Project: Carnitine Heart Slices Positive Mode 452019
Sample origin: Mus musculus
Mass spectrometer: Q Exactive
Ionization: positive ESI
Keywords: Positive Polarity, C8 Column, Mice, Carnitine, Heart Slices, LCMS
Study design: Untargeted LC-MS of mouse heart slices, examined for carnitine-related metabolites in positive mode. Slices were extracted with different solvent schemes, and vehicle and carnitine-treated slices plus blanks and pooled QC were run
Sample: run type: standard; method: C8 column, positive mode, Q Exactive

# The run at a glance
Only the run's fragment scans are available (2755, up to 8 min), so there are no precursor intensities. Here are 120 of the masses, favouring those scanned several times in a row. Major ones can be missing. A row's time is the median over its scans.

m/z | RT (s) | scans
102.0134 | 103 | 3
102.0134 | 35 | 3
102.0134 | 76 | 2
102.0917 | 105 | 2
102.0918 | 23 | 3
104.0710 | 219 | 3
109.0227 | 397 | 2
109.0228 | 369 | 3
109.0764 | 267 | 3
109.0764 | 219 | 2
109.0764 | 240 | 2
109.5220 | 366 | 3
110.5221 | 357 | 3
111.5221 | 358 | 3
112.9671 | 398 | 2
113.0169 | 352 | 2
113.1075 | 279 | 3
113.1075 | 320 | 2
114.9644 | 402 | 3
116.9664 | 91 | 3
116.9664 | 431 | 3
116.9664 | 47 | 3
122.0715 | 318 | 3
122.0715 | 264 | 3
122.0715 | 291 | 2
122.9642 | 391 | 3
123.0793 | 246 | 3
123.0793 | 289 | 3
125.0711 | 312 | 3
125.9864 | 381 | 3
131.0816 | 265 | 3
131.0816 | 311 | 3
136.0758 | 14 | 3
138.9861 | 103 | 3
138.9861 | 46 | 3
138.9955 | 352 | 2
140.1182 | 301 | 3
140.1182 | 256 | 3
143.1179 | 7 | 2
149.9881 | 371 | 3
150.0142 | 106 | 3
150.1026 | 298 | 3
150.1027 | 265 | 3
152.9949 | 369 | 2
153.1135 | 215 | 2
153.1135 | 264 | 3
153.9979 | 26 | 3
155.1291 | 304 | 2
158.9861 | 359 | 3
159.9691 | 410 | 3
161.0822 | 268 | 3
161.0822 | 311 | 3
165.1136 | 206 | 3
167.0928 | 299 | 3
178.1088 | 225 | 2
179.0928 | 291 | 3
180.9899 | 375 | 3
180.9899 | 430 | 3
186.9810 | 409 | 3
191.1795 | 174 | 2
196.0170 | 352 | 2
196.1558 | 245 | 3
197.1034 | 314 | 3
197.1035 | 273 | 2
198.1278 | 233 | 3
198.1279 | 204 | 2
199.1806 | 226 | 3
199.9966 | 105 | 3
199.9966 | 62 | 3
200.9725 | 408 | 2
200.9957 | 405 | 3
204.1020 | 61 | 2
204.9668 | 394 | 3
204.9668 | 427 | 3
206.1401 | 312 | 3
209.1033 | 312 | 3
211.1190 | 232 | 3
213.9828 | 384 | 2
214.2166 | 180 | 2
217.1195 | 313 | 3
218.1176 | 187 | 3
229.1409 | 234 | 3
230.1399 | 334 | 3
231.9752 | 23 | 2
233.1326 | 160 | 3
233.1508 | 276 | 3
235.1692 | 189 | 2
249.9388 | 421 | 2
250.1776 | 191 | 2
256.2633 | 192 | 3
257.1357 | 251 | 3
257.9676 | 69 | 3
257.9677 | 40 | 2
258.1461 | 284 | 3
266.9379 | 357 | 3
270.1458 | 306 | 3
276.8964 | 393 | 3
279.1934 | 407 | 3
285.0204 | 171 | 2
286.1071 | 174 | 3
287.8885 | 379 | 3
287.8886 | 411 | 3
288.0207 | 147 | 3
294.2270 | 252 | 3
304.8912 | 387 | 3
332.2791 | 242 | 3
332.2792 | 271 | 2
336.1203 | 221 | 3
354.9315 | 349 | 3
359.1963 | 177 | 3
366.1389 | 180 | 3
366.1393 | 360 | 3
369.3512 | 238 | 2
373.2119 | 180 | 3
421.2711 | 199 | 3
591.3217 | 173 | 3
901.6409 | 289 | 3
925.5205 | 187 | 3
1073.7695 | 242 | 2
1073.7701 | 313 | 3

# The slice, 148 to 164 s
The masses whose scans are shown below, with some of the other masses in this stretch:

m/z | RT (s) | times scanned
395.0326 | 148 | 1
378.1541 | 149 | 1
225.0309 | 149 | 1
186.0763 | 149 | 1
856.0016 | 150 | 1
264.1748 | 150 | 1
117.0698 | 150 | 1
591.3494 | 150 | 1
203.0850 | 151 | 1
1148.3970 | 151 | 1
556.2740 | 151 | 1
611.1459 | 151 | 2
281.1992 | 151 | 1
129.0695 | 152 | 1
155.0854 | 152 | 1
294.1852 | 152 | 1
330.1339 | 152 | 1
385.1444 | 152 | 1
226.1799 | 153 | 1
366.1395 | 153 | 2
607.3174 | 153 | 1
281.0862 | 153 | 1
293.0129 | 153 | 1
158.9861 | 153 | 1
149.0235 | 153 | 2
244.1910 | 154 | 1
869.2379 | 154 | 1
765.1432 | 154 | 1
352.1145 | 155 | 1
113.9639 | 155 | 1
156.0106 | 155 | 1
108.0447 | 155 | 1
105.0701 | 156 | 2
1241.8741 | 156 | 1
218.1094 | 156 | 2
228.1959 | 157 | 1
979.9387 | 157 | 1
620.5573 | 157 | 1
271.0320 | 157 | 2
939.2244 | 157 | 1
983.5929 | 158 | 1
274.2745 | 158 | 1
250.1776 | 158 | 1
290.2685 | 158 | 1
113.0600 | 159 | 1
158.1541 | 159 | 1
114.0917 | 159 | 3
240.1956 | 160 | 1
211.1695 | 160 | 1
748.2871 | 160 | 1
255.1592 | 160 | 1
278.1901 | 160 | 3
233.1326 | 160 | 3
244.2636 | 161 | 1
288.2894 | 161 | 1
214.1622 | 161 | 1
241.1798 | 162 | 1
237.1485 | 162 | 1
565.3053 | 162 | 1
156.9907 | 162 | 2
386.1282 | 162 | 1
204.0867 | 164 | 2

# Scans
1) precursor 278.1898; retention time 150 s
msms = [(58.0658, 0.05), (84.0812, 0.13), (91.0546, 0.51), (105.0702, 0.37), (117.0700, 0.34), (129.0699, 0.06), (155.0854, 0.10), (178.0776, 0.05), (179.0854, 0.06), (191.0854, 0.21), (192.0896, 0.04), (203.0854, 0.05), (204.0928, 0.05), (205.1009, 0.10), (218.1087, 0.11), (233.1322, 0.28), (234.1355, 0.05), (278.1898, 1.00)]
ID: The ion is C20H24N+. Class: Dibenzocycloheptenes.
Annotated peaks:
  m/z 278.1898 precursor
  m/z 233.1322 C18H17+ (C2H7N lost)
  m/z 218.1087 C17H14+•
  m/z 205.1009 C16H13+ (C4H11N lost)
  m/z 204.0928 C16H12+•
  m/z 191.0854 C15H11+ (C5H13N lost)
  m/z 179.0854 C14H11+ (C6H13N lost)
  m/z 178.0776 C14H10+•
  m/z 155.0854 C12H11+
  m/z 129.0699 C10H9+
  m/z 117.0700 C9H9+
  m/z 105.0702 C8H9+
  m/z 91.0546 C7H7+
  m/z 84.0812 C5H10N+
  m/z 58.0658 C3H8N+

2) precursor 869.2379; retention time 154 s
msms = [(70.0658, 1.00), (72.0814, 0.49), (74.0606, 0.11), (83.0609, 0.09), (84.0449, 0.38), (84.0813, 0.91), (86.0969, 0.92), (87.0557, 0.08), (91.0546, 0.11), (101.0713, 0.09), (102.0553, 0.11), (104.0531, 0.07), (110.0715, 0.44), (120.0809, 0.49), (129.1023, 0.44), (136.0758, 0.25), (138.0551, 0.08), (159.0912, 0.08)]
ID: Small ions: 138.0551 C7H8NO2+, 136.0758 C8H10NO+, 129.1023 C6H13N2O+, 120.0809 C8H10N+, 110.0715 C5H8N3+, 102.0553 C4H8NO2+, 101.0713 C4H9N2O+, 91.0546 C7H7+, 87.0557 C3H7N2O+, 86.0969 C5H12N+, 84.0813 C5H10N+, 84.0449 C4H6NO+. Possible markers: 136.0758 (tyrosine immonium), 120.0809 (phenylalanine immonium), 110.0715 (histidine immonium).

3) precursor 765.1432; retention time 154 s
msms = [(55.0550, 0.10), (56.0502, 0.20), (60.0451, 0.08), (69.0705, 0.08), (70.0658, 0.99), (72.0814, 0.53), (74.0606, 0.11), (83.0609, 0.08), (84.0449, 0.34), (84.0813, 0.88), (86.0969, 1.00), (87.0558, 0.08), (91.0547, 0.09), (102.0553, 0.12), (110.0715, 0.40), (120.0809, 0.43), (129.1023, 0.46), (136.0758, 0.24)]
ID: Small ions: 136.0758 C8H10NO+, 129.1023 C6H13N2O+, 120.0809 C8H10N+, 110.0715 C5H8N3+, 102.0553 C4H8NO2+, 91.0547 C7H7+, 87.0558 C3H7N2O+, 86.0969 C5H12N+, 84.0813 C5H10N+, 84.0449 C4H6NO+. Possible markers: 136.0758 (tyrosine immonium), 120.0809 (phenylalanine immonium), 110.0715 (histidine immonium).

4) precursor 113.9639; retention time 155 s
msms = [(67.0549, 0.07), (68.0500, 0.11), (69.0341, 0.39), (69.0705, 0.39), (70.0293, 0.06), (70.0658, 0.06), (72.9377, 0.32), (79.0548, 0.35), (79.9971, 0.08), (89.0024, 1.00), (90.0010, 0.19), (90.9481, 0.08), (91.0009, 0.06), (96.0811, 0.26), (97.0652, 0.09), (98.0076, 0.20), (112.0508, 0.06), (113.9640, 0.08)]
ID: Not annotated.

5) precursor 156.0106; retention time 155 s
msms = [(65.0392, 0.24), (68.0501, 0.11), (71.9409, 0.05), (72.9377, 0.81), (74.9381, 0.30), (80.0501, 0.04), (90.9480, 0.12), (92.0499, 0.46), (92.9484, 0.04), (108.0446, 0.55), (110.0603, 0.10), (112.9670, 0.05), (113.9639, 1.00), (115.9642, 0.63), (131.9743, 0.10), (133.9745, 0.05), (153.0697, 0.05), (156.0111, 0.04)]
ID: C6H6NO2S+; most likely C6H5NO2S as [M+H]+. No structure assigned.
Annotated peaks:
  m/z 156.0111 precursor
  m/z 113.9639 C3NO2S+ (C3H6 lost)
  m/z 108.0446 C6H6NO+ (OS lost)
  m/z 92.0499 C6H6N+ (O2S lost)
  m/z 68.0501 C4H6N+ (C2O2S lost)
  m/z 65.0392 C5H5+ (CHNO2S lost)

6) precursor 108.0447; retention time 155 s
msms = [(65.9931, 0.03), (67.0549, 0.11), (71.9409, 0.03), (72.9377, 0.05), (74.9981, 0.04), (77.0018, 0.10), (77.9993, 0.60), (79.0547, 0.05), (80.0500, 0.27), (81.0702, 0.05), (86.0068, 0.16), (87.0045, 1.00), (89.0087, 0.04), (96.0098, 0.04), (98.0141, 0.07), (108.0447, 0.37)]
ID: Ion formula probably C6H6NO+. May be an in-source fragment. Some main peaks are unassigned, so the spectrum may be mixed.

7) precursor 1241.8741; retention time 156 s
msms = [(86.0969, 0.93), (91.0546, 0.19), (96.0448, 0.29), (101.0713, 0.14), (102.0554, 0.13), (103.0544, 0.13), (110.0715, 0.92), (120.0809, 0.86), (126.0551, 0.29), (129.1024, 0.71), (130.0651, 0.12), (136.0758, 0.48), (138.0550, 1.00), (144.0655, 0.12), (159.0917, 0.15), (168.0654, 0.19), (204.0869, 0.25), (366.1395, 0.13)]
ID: Small ions: 168.0654 C8H10NO3+, 159.0917 C10H11N2+, 144.0655 C6H10NO3+, 138.0550 C7H8NO2+, 136.0758 C8H10NO+, 130.0651 C9H8N+, 129.1024 C6H13N2O+, 126.0551 C6H8NO2+, 120.0809 C8H10N+, 110.0715 C5H8N3+, 103.0544 C8H7+, 102.0554 C4H8NO2+, 101.0713 C4H9N2O+, 96.0448 C5H6NO+, 91.0546 C7H7+, 86.0969 C5H12N+. Possible markers: 159.0917 (tryptophan immonium), 136.0758 (tyrosine immonium), 120.0809 (phenylalanine immonium).

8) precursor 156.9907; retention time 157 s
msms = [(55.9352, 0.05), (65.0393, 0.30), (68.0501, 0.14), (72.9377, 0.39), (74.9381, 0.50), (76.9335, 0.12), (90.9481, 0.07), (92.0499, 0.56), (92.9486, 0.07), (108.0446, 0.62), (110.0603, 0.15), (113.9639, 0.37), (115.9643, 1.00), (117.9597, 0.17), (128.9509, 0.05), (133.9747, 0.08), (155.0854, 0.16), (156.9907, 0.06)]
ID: Likely inorganic or metal-containing ion. This scan alone may not settle the call.

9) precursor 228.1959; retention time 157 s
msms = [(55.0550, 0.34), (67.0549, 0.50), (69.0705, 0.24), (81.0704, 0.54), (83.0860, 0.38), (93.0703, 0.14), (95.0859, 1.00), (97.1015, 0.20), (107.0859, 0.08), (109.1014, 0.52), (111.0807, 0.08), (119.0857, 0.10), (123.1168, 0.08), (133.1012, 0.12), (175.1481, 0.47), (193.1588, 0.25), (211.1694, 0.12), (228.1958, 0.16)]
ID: Ion formula probably C13H26NO2+.
Annotated peaks:
  m/z 228.1958 precursor
  m/z 211.1694 C13H23O2+ (NH3 lost)
  m/z 193.1588 C13H21O+ (H2O + NH3 lost)
  m/z 175.1481 C13H19+ (2 H2O + NH3 lost)
  m/z 133.1012 C10H13+
  m/z 123.1168 C9H15+
  m/z 119.0857 C9H11+
  m/z 111.0807 C7H11O+
  m/z 109.1014 C8H13+
  m/z 107.0859 C8H11+
  m/z 97.1015 C7H13+
  m/z 95.0859 C7H11+
  m/z 93.0703 C7H9+
  m/z 83.0860 C6H11+
  m/z 81.0704 C6H9+
  m/z 69.0705 C5H9+
  m/z 67.0549 C5H7+
  m/z 55.0550 C4H7+

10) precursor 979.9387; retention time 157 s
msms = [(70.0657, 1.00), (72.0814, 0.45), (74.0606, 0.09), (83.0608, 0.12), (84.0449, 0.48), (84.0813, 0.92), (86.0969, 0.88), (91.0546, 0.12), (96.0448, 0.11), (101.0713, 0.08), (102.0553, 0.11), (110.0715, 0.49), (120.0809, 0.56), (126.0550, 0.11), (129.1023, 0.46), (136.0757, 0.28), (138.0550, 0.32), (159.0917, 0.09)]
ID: Small ions: 159.0917 C10H11N2+, 138.0550 C7H8NO2+, 136.0757 C8H10NO+, 129.1023 C6H13N2O+, 126.0550 C6H8NO2+, 120.0809 C8H10N+, 110.0715 C5H8N3+, 102.0553 C4H8NO2+, 101.0713 C4H9N2O+, 96.0448 C5H6NO+, 91.0546 C7H7+, 86.0969 C5H12N+, 84.0813 C5H10N+, 84.0449 C4H6NO+, 83.0608 C4H7N2+. Possible markers: 136.0757 (tyrosine immonium), 120.0809 (phenylalanine immonium), 110.0715 (histidine immonium).

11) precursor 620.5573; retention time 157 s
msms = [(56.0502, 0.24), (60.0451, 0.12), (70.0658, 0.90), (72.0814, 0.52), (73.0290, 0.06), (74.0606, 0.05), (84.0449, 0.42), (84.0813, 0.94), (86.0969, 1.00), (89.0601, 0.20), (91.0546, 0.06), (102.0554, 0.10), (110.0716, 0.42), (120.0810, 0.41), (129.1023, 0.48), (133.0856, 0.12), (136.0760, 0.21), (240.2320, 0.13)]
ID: Small ions: 136.0760 C8H10NO+, 133.0856 C6H13O3+, 129.1023 C6H13N2O+, 120.0810 C8H10N+, 110.0716 C5H8N3+, 102.0554 C4H8NO2+, 91.0546 C7H7+, 89.0601 C4H9O2+, 86.0969 C5H12N+, 84.0813 C5H10N+, 84.0449 C4H6NO+. Possible markers: 136.0760 (tyrosine immonium), 120.0810 (phenylalanine immonium), 110.0716 (histidine immonium).

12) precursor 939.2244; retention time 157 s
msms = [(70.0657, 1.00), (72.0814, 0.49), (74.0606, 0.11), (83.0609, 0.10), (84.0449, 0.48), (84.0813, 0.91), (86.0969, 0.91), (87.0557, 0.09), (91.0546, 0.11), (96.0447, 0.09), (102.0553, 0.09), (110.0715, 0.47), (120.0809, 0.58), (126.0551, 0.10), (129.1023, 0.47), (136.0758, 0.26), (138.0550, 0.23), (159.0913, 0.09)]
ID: Small ions: 159.0913 C10H11N2+, 138.0550 C7H8NO2+, 136.0758 C8H10NO+, 129.1023 C6H13N2O+, 126.0551 C6H8NO2+, 120.0809 C8H10N+, 110.0715 C5H8N3+, 102.0553 C4H8NO2+, 96.0447 C5H6NO+, 91.0546 C7H7+, 87.0557 C3H7N2O+, 86.0969 C5H12N+, 84.0813 C5H10N+, 84.0449 C4H6NO+, 83.0609 C4H7N2+. Possible markers: 136.0758 (tyrosine immonium), 120.0809 (phenylalanine immonium), 110.0715 (histidine immonium).

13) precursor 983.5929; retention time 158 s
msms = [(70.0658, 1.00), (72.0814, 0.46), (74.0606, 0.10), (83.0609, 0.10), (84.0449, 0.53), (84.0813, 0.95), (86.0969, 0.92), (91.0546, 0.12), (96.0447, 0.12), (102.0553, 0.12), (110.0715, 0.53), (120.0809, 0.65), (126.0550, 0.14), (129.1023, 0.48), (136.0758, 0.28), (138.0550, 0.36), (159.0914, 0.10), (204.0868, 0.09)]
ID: Small ions: 159.0914 C10H11N2+, 138.0550 C7H8NO2+, 136.0758 C8H10NO+, 129.1023 C6H13N2O+, 126.0550 C6H8NO2+, 120.0809 C8H10N+, 110.0715 C5H8N3+, 102.0553 C4H8NO2+, 96.0447 C5H6NO+, 91.0546 C7H7+, 86.0969 C5H12N+, 84.0813 C5H10N+, 84.0449 C4H6NO+, 83.0609 C4H7N2+. Possible markers: 136.0758 (tyrosine immonium), 120.0809 (phenylalanine immonium), 110.0715 (histidine immonium).

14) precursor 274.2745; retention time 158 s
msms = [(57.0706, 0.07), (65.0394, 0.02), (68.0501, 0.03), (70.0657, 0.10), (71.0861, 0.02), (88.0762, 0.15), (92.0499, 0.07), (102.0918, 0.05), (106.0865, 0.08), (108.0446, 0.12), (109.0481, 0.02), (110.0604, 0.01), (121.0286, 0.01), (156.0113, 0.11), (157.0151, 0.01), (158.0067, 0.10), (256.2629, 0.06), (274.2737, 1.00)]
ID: The ion is C16H36NO2+.
Annotated peaks:
  m/z 274.2737 precursor
  m/z 256.2629 C16H34NO+ (H2O lost)
  m/z 71.0861 C5H11+
  m/z 65.0394 C5H5+
  m/z 57.0706 C4H9+

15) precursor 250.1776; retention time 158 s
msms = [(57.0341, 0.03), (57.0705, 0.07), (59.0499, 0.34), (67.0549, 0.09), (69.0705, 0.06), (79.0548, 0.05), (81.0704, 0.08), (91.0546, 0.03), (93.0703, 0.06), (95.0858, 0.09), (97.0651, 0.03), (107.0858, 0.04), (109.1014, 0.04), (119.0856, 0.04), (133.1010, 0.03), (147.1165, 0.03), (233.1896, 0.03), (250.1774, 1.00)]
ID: The ion is C13H25NNaO2+. Another ion of the same compound would help confirm this.
Annotated peaks:
  m/z 250.1774 precursor
  m/z 147.1165 C11H15+
  m/z 133.1010 C10H13+
  m/z 119.0856 C9H11+
  m/z 109.1014 C8H13+
  m/z 107.0858 C8H11+
  m/z 97.0651 C6H9O+
  m/z 95.0858 C7H11+
  m/z 93.0703 C7H9+
  m/z 91.0546 C7H7+
  m/z 81.0704 C6H9+
  m/z 79.0548 C6H7+
  m/z 69.0705 C5H9+
  m/z 67.0549 C5H7+
  m/z 59.0499 C3H7O+
  m/z 57.0705 C4H9+
  m/z 57.0341 C3H5O+

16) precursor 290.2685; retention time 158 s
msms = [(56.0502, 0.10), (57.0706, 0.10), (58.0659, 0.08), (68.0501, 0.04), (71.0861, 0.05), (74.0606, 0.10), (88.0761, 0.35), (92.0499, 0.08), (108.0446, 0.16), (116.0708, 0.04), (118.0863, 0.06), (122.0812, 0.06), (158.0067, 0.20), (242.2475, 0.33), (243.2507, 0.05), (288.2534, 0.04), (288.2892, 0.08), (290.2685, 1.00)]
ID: Ion formula probably C16H36NO3+.
Annotated peaks:
  m/z 290.2685 precursor
  m/z 242.2475 C15H32NO+ (CH4O2 lost)
  m/z 122.0812 C4H12NO3+
  m/z 118.0863 C5H12NO2+
  m/z 116.0708 C5H10NO2+
  m/z 88.0761 C4H10NO+
  m/z 74.0606 C3H8NO+
  m/z 71.0861 C5H11+
  m/z 68.0501 C4H6N+
  m/z 58.0659 C3H8N+
  m/z 57.0706 C4H9+
  m/z 56.0502 C3H6N+

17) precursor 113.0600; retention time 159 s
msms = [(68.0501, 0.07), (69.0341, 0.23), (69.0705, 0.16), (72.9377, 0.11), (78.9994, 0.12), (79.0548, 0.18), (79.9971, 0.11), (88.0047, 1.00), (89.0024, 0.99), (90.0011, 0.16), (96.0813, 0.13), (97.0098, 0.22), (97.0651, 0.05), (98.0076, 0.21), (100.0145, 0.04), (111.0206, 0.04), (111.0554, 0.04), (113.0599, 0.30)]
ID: Ion formula probably C6H9O2+. This spectrum alone may not be enough to confirm it. Some main peaks are unassigned, so the spectrum may be mixed.

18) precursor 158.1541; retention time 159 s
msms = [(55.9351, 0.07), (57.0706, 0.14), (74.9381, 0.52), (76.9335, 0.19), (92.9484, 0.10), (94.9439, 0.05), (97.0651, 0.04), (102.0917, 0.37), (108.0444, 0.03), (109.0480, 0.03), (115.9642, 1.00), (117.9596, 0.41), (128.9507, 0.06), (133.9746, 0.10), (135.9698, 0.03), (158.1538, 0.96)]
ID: The ion is C9H20NO+. This scan alone may not settle the call. Some main peaks are unassigned, so the spectrum may be mixed.

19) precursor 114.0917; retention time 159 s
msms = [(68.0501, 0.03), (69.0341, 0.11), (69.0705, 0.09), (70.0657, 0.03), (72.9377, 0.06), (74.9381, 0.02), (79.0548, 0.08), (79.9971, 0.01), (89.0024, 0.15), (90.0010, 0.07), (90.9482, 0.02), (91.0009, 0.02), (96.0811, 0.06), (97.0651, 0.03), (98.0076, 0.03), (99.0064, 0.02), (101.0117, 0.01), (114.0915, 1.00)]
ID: C6H12NO+; most likely C6H11NO as [M+H]+. No structure assigned.
Annotated peaks:
  m/z 114.0915 precursor
  m/z 97.0651 C6H9O+ (NH3 lost)
  m/z 96.0811 C6H10N+ (H2O lost)
  m/z 79.0548 C6H7+ (H2O + NH3 lost)
  m/z 70.0657 C4H8N+ (C2H4O lost)
  m/z 69.0705 C5H9+ (CH3NO lost)
  m/z 69.0341 C4H5O+ (C2H7N lost)
  m/z 68.0501 C4H6N+ (C2H6O lost)
Chance of each structure:
  Caprolactam, OC1=NCCCCC1 as [M+H]+ (43%)
  Aminocaproic acid, NCCCCCC(=O)O as [M+H-H2O]+ (5%)
  something else (52%)

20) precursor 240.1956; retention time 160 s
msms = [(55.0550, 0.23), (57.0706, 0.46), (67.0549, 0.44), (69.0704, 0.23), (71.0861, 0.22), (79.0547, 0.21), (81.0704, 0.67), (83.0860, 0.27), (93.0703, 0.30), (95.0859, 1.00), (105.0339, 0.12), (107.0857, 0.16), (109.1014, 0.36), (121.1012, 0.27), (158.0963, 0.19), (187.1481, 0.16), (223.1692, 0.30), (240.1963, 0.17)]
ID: C14H26NO2+; most likely C14H22O2 as [M+NH4]+. No structure assigned.
Annotated peaks:
  m/z 240.1963 precursor
  m/z 223.1692 C14H23O2+ (NH3 lost)
  m/z 187.1481 C14H19+ (2 H2O + NH3 lost)
  m/z 121.1012 C9H13+
  m/z 109.1014 C8H13+
  m/z 107.0857 C8H11+
  m/z 105.0339 C7H5O+
  m/z 95.0859 C7H11+
  m/z 93.0703 C7H9+
  m/z 83.0860 C6H11+
  m/z 81.0704 C6H9+
  m/z 79.0547 C6H7+
  m/z 71.0861 C5H11+
  m/z 69.0704 C5H9+
  m/z 67.0549 C5H7+
  m/z 57.0706 C4H9+
  m/z 55.0550 C4H7+

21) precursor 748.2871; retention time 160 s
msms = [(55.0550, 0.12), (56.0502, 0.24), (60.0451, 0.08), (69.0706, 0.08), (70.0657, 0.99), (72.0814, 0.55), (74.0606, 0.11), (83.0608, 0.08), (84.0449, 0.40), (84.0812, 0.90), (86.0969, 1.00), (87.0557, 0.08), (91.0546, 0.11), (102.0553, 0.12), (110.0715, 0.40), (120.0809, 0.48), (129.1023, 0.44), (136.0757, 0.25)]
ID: Small ions: 136.0757 C8H10NO+, 129.1023 C6H13N2O+, 120.0809 C8H10N+, 110.0715 C5H8N3+, 102.0553 C4H8NO2+, 91.0546 C7H7+, 87.0557 C3H7N2O+, 86.0969 C5H12N+, 84.0812 C5H10N+, 84.0449 C4H6NO+, 83.0608 C4H7N2+. Possible markers: 136.0757 (tyrosine immonium), 120.0809 (phenylalanine immonium), 110.0715 (histidine immonium).

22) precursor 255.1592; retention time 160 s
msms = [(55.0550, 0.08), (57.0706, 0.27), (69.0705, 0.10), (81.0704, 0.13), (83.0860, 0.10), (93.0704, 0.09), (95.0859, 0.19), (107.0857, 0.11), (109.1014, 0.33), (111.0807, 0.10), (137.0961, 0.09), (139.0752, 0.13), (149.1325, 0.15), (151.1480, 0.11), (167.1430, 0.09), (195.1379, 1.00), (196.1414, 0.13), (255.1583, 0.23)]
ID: C14H23O4+; most likely C14H22O4 as [M+H]+. No structure assigned.
Annotated peaks:
  m/z 255.1583 precursor
  m/z 195.1379 C12H19O2+ (C2H4O2 lost)
  m/z 167.1430 C11H19O+ (C3H4O3 lost)
  m/z 151.1480 C11H19+
  m/z 149.1325 C11H17+
  m/z 139.0752 C8H11O2+
  m/z 137.0961 C9H13O+
  m/z 111.0807 C7H11O+
  m/z 109.1014 C8H13+
  m/z 107.0857 C8H11+
  m/z 95.0859 C7H11+
  m/z 93.0704 C7H9+
  m/z 83.0860 C6H11+
  m/z 81.0704 C6H9+
  m/z 69.0705 C5H9+
  m/z 57.0706 C4H9+
  m/z 55.0550 C4H7+

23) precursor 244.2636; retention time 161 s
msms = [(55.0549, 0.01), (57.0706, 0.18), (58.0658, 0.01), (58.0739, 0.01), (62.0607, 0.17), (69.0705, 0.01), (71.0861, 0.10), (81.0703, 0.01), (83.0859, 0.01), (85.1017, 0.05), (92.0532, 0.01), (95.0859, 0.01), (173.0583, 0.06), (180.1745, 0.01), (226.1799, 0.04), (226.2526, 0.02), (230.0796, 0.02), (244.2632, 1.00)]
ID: C15H34NO+; most likely C15H33NO as [M+H]+. No structure assigned.
Annotated peaks:
  m/z 244.2632 precursor
  m/z 226.2526 C15H32N+ (H2O lost)
  m/z 95.0859 C7H11+
  m/z 85.1017 C6H13+
  m/z 83.0859 C6H11+
  m/z 81.0703 C6H9+
  m/z 71.0861 C5H11+
  m/z 69.0705 C5H9+
  m/z 62.0607 C2H8NO+
  m/z 58.0658 C3H8N+
  m/z 57.0706 C4H9+
  m/z 55.0549 C4H7+
Chance of each structure for C15H33NO [M+H]+:
  2-(tridecan-2-ylamino)ethanol, CCCCCCCCCCCC(C)NCCO (15%)
  something else (85%)

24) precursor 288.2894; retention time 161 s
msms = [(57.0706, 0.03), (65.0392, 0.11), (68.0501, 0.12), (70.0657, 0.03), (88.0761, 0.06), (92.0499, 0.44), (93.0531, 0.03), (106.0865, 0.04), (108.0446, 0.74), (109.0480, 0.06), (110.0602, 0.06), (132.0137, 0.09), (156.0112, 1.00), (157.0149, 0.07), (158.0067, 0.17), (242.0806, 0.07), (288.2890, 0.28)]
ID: C17H38NO2+; most likely C17H34O2 as [M+NH4]+. No structure assigned.

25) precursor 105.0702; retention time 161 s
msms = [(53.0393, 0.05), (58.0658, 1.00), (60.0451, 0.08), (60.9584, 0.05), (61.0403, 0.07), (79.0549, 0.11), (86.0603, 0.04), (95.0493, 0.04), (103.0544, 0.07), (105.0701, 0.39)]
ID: The ion is C8H9+. This scan alone may not settle the call. Some main peaks are unassigned, so the spectrum may be mixed.

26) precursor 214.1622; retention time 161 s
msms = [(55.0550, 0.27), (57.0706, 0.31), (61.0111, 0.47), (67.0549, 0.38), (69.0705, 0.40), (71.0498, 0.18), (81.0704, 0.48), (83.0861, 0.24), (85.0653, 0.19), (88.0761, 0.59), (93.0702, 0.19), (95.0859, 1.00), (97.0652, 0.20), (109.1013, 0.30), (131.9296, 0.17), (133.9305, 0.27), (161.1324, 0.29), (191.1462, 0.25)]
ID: Ion formula probably C12H24NS+.
Annotated peaks:
  m/z 109.1013 C8H13+
  m/z 95.0859 C7H11+
  m/z 93.0702 C7H9+
  m/z 83.0861 C6H11+
  m/z 81.0704 C6H9+
  m/z 69.0705 C5H9+
  m/z 67.0549 C5H7+
  m/z 61.0111 C2H5S+
  m/z 57.0706 C4H9+
  m/z 55.0550 C4H7+

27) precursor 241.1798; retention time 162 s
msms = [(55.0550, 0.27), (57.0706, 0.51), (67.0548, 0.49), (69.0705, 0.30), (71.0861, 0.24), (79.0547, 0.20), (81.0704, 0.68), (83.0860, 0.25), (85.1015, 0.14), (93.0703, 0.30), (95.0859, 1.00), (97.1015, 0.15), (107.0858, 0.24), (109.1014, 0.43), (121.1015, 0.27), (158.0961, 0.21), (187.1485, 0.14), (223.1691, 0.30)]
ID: The ion is C14H25O3+.
Annotated peaks:
  m/z 223.1691 C14H23O2+ (H2O lost)
  m/z 187.1485 C14H19+ (3 H2O lost)
  m/z 121.1015 C9H13+
  m/z 109.1014 C8H13+
  m/z 107.0858 C8H11+
  m/z 97.1015 C7H13+
  m/z 95.0859 C7H11+
  m/z 93.0703 C7H9+
  m/z 85.1015 C6H13+
  m/z 83.0860 C6H11+
  m/z 81.0704 C6H9+
  m/z 79.0547 C6H7+
  m/z 71.0861 C5H11+
  m/z 69.0705 C5H9+
  m/z 67.0548 C5H7+
  m/z 57.0706 C4H9+
  m/z 55.0550 C4H7+
Chance of each structure for C14H26O4 [M+H-H2O]+:
  Tetradecanedioic acid, O=C(O)CCCCCCCCCCCCC(=O)O (18%)
  something else (82%)

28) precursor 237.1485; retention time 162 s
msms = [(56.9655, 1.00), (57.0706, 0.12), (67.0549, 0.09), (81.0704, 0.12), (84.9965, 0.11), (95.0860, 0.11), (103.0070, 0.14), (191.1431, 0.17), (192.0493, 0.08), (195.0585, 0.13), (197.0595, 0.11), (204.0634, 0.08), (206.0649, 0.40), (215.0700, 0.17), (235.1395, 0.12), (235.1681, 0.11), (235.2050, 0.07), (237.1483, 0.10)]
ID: Ion formula probably C14H21O3+. Some main peaks are unassigned, so the spectrum may be mixed.

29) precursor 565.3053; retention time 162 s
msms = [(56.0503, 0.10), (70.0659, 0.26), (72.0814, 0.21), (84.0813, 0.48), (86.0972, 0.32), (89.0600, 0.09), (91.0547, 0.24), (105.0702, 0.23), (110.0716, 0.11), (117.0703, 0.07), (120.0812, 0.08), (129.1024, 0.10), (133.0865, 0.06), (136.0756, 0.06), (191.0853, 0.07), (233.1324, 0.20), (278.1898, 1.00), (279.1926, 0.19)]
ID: Small ions: 136.0756 C8H10NO+, 129.1024 C6H13N2O+, 120.0812 C8H10N+, 117.0703 C9H9+, 110.0716 C5H8N3+, 105.0702 C8H9+, 89.0600 C4H9O2+, 84.0813 C5H10N+. Possible markers: 84.0813 (lysine or pipecolate immonium).

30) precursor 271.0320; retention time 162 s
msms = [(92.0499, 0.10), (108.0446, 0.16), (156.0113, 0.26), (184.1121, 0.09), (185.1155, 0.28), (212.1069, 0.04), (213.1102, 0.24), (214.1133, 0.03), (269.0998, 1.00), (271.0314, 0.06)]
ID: The ion is C9H11N4O2S2+. Some main peaks are unassigned, so the spectrum may be mixed.

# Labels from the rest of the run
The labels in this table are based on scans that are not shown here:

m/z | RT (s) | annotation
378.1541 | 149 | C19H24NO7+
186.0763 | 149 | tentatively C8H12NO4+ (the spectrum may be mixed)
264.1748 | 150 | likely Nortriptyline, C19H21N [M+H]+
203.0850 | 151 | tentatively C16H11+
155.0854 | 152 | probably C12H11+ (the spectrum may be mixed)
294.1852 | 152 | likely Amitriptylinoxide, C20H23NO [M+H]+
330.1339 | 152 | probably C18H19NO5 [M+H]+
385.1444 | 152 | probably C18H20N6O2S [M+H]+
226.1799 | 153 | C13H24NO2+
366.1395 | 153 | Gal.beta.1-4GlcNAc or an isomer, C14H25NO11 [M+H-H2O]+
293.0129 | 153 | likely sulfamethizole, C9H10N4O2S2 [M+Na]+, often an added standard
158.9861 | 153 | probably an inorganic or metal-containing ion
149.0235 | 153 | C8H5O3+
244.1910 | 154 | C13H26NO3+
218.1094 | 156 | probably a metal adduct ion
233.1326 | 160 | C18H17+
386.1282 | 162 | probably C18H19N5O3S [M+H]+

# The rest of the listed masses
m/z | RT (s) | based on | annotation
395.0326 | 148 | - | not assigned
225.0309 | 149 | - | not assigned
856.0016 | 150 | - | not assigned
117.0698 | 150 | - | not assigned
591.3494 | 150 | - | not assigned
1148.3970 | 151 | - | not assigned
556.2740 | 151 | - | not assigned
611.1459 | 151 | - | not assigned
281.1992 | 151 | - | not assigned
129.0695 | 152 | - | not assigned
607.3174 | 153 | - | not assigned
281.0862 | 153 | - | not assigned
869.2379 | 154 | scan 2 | not assigned
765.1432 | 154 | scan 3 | not assigned
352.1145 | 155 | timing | probably [M+Na]+ of the molecule that gives 330.1339 (C18H19NO5)
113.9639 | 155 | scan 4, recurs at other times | not assigned (perhaps background, or a peak's tail)
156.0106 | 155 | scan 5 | probably C6H5NO2S [M+H]+
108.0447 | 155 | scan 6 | tentatively C6H6NO+ (the spectrum may be mixed)
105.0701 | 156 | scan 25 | probably C8H9+ (the spectrum may be mixed)
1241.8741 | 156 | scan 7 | not assigned
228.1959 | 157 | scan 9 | tentatively C13H26NO2+
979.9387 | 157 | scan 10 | not assigned
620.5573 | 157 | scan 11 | not assigned
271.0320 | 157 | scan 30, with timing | probably [M+H]+ of the molecule that gives 293.0129 (likely sulfamethizole), often an added standard
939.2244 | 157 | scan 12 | not assigned
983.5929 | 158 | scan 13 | not assigned
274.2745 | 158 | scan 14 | C16H36NO2+
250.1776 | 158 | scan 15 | probably C13H25NNaO2+
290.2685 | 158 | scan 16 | tentatively C16H36NO3+
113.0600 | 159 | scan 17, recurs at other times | tentatively C6H9O2+ (the spectrum may be mixed) (perhaps background, or a peak's tail)
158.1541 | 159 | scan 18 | probably C9H20NO+ (the spectrum may be mixed)
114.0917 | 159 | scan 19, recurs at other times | probably C6H11NO [M+H]+ (perhaps background, or a peak's tail)
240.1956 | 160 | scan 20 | probably C14H22O2 [M+NH4]+
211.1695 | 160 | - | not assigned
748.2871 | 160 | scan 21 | not assigned
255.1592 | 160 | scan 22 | probably C14H22O4 [M+H]+
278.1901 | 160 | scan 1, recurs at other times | C20H24N+ (perhaps background, or a peak's tail)
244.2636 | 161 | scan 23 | probably C15H33NO [M+H]+
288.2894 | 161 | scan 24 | probably C17H34O2 [M+NH4]+
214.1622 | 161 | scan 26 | tentatively C12H24NS+
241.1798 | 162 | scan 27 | C14H25O3+
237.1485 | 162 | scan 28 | tentatively C14H21O3+ (the spectrum may be mixed)
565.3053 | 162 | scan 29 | not assigned
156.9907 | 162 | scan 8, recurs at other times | probably an inorganic or metal-containing ion (perhaps background, or a peak's tail)
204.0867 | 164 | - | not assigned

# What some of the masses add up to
- At 152 s, 2 masses probably come from one molecule, C18H19NO5: 330.1339 [M+H]+ and 352.1145 [M+Na]+.
- At 153 s, 2 masses probably come from one molecule, likely sulfamethizole (C9H10N4O2S2), often an added standard: 293.0129 [M+Na]+ and 271.0320 [M+H]+.